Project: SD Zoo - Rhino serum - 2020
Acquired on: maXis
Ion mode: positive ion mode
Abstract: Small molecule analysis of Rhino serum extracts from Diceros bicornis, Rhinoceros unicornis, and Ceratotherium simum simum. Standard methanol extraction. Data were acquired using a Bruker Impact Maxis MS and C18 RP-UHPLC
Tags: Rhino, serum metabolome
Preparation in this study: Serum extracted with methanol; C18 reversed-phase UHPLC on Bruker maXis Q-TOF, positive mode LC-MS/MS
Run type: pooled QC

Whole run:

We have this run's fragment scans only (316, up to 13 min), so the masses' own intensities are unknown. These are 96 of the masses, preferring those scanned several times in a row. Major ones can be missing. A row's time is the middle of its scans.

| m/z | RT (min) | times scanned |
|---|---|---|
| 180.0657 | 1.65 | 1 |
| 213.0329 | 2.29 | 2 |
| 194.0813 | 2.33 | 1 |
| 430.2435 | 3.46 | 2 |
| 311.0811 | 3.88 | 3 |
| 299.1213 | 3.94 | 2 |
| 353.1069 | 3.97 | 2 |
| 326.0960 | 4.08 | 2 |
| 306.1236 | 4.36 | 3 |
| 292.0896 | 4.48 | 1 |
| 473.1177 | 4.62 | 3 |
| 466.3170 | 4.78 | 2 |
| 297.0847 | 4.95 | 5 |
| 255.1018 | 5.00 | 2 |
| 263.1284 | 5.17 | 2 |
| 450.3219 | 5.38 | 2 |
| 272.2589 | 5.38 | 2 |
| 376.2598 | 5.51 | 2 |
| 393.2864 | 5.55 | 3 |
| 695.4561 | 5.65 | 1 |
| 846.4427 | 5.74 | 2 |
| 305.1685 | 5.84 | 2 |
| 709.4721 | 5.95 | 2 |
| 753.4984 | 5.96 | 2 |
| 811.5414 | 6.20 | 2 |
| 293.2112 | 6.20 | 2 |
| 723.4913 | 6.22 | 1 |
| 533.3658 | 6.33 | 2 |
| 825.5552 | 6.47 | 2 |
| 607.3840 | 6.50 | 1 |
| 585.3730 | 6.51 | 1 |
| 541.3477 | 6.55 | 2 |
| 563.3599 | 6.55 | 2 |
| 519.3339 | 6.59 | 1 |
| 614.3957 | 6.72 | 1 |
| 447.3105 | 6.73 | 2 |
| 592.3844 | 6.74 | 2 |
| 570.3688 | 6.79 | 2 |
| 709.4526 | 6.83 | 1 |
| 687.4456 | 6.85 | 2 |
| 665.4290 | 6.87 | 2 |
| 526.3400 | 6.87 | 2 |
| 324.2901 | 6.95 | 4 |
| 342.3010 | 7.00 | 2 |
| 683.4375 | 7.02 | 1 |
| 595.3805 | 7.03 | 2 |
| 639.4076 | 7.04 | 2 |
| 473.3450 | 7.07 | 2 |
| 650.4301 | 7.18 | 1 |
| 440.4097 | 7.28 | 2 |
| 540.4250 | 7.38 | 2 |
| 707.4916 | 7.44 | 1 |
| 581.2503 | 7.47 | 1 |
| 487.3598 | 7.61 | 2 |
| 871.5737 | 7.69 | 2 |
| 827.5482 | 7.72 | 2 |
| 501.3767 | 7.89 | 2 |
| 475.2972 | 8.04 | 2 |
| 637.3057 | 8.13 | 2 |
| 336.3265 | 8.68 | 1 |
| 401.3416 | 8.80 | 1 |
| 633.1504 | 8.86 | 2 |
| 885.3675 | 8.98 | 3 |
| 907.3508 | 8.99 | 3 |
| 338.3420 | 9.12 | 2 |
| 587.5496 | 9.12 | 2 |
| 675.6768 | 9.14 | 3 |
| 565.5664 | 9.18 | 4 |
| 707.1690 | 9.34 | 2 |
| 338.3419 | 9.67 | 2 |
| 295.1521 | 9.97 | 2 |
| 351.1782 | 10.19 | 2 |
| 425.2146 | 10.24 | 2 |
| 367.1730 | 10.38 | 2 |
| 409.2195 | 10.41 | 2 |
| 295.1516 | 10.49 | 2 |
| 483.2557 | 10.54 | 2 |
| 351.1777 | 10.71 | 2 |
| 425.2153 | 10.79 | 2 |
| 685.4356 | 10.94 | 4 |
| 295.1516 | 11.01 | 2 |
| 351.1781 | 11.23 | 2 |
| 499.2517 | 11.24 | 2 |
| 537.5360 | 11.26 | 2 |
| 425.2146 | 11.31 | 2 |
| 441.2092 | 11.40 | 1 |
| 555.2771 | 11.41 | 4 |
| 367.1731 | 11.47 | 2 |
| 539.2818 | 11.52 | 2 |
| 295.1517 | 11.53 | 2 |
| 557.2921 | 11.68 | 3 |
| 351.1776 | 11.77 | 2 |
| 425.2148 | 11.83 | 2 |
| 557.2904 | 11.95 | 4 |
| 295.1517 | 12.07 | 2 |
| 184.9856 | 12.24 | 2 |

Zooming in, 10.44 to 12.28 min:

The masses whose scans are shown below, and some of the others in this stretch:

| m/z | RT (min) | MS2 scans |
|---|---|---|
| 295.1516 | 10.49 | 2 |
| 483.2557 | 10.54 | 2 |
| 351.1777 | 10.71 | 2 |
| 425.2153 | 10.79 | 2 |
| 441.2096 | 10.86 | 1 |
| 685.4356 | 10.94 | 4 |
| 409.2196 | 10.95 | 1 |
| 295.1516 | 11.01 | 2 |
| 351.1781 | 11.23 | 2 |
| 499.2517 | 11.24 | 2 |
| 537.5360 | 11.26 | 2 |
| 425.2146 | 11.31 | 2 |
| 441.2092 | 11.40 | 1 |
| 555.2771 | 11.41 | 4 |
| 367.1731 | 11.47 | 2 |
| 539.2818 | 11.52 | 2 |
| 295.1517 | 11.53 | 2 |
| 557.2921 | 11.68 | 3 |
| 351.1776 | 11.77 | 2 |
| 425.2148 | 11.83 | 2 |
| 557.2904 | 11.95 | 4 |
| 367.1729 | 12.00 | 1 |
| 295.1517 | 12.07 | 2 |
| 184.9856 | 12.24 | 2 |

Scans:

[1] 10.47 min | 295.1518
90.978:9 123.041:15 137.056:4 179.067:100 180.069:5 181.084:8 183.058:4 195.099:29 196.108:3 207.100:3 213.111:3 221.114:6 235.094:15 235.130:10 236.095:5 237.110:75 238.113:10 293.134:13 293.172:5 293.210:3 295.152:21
Formula: undetermined. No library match.

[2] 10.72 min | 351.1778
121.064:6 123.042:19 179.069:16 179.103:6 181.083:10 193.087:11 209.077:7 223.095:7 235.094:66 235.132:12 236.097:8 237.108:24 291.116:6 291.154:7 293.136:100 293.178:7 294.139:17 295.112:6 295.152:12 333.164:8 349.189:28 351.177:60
C17H28NaO6+; most likely C17H28O6 as [M+Na]+. No structure assigned. Estimated probability 0.83.
Annotated peaks:
- 351.177 C17H28NaO6+ precursor
- 295.152 C14H24NaO5+
- 293.136 C14H22NaO5+
- 235.132 C14H19O3+
- 235.094 C11H16NaO4+
- 223.095 C10H16NaO4+
- 181.083 C8H14NaO3+
- 179.069 C8H12NaO3+
- 123.042 C5H8NaO2+
- 121.064 C6H10NaO+

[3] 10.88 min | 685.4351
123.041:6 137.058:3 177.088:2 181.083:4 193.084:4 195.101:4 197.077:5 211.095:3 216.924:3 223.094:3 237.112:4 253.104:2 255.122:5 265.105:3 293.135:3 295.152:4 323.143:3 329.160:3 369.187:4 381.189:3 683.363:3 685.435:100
Tentative composition C42H63NaO4P+. Another ion of the same compound would help confirm this.

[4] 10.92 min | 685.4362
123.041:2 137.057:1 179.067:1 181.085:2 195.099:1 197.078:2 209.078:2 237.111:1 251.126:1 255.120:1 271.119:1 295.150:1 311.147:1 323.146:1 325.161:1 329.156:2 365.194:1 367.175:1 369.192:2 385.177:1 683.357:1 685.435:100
Tentative composition C42H63NaO4P+. Another ion of the same compound would help confirm this.

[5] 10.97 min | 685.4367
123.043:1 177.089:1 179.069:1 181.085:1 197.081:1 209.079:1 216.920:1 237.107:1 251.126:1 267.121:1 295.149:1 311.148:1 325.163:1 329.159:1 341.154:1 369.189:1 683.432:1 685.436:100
Ion formula C42H63NaO4P+; adduct and structure open. Another ion of the same compound would help confirm this.

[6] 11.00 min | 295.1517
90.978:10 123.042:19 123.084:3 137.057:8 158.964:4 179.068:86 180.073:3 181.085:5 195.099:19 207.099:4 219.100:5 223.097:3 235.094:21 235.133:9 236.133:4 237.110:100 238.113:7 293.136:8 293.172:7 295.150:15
Tentative composition C14H24NaO5+. Estimated probability 0.80.
Possible structures for C14H24O5 [M+Na]+ (probability):
- 1,2-bis[(4S)-2,2-dimethyl-1,3-dioxolan-4-yl]but-3-en-2-ol, C=CC(O)(CC1COC(C)(C)O1)C1COC(C)(C)O1 (16%)
- not listed (84%)
Annotated peaks:
- 295.150 C14H24NaO5+ precursor
- 237.110 C11H18NaO4+
- 235.133 C14H19O3+
- 235.094 C11H16NaO4+
- 219.100 C11H16NaO3+
- 195.099 C9H16NaO3+
- 181.085 C10H13O3+
- 179.068 C8H12NaO3+
- 137.057 C6H10NaO2+
- 123.042 C5H8NaO2+
- 90.978 C3NaO2+

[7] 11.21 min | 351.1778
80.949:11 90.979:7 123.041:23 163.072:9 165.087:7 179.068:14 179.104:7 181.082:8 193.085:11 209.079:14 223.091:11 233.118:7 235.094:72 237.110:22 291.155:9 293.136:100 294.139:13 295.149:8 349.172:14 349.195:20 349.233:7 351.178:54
C17H28NaO6+; most likely C17H28O6 as [M+Na]+. No structure assigned. Estimated probability 0.82.
Annotated peaks:
- 351.178 C17H28NaO6+ precursor
- 293.136 C14H22NaO5+
- 237.110 C11H18NaO4+
- 235.094 C11H16NaO4+
- 233.118 C14H17O3+
- 209.079 C9H14NaO4+
- 193.085 C11H13O3+
- 179.104 C9H16NaO2+
- 179.068 C8H12NaO3+
- 163.072 C8H12NaO2+
- 123.041 C5H8NaO2+
- 90.979 C3NaO2+

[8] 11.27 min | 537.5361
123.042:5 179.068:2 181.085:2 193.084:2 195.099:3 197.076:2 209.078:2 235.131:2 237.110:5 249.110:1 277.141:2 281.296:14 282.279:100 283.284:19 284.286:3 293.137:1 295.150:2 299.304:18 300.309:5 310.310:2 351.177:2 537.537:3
C34H69N2O2+; most likely C34H68N2O2 as [M+H]+. No structure assigned. This scan alone may not settle the call. Estimated probability 0.93.
Possible structures for C34H68N2O2 [M+H]+ (probability):
- N-[2-(hexadecanoylamino)ethyl]hexadecanamide, CCCCCCCCCCCCCCCC(=O)NCCNC(=O)CCCCCCCCCCCCCCC (44%)
- not listed (56%)
Annotated peaks:
- 537.537 C34H69N2O2+ precursor
- 282.279 C18H36NO+
- 281.296 C18H37N2+

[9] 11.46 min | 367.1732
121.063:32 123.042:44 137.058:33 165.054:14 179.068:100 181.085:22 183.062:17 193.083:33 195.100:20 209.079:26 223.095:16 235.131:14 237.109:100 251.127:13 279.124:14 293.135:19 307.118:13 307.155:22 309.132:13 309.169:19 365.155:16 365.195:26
C17H28NaO7+; most likely C17H28O7 as [M+Na]+. No structure assigned. This scan alone may not settle the call. Estimated probability 0.79.
Annotated peaks:
- 309.169 C17H25O5+
- 309.132 C14H22NaO6+
- 307.155 C17H23O5+
- 279.124 C15H19O5+
- 251.127 C14H19O4+
- 237.109 C11H18NaO4+
- 235.131 C12H20NaO3+
- 223.095 C10H16NaO4+
- 209.079 C9H14NaO4+
- 195.100 C9H16NaO3+
- 179.068 C8H12NaO3+
- 137.058 C6H10NaO2+
- 123.042 C5H8NaO2+
- 121.063 C6H10NaO+

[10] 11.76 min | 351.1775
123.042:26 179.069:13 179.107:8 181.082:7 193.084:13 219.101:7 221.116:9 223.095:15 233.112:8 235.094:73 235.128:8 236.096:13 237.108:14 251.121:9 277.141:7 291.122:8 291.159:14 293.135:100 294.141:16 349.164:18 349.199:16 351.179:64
Tentative composition C17H28NaO6+. This scan alone may not settle the call.

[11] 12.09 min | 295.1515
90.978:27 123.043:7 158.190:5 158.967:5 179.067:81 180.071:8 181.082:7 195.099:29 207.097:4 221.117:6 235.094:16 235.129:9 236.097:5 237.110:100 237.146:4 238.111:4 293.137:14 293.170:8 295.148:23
Tentative composition C14H24NaO5+. Estimated probability 0.80.
Possible structures for C14H24O5 [M+Na]+ (probability):
- 1,2-bis[(4S)-2,2-dimethyl-1,3-dioxolan-4-yl]but-3-en-2-ol, C=CC(O)(CC1COC(C)(C)O1)C1COC(C)(C)O1 (16%)
- not listed (84%)
Annotated peaks:
- 237.146 C12H22NaO3+
- 237.110 C11H18NaO4+
- 235.094 C11H16NaO4+
- 221.117 C13H17O3+
- 195.099 C9H16NaO3+
- 179.067 C8H12NaO3+
- 123.043 C7H7O2+

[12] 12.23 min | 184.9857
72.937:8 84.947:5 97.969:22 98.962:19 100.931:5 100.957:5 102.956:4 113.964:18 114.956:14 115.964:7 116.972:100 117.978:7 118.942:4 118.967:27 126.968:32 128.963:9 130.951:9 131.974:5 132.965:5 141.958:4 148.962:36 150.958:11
Likely inorganic or metal-containing ion. Estimated probability 0.80.

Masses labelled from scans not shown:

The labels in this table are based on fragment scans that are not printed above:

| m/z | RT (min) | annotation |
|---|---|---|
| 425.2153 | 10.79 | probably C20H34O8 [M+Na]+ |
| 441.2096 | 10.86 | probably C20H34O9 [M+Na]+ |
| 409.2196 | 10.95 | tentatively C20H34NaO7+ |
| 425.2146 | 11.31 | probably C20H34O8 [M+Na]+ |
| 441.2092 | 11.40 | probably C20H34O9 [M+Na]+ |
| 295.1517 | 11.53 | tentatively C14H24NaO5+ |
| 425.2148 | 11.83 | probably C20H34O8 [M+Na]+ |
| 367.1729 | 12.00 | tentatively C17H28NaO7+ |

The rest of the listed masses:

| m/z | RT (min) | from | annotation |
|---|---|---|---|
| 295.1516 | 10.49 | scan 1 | not assigned |
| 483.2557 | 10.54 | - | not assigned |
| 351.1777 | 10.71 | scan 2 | probably C17H28O6 [M+Na]+ |
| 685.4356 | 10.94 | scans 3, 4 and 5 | tentatively C42H63NaO4P+ |
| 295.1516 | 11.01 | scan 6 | tentatively C14H24NaO5+ |
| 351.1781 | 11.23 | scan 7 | probably C17H28O6 [M+Na]+ |
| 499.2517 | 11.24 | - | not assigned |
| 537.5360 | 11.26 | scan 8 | probably C34H68N2O2 [M+H]+ |
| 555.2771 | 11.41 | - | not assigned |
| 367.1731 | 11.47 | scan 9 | probably C17H28O7 [M+Na]+ |
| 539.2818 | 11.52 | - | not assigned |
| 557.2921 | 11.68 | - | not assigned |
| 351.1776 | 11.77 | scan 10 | tentatively C17H28NaO6+ |
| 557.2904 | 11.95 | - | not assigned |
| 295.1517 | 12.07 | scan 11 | tentatively C14H24NaO5+ |
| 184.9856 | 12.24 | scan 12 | probably an inorganic or metal-containing ion |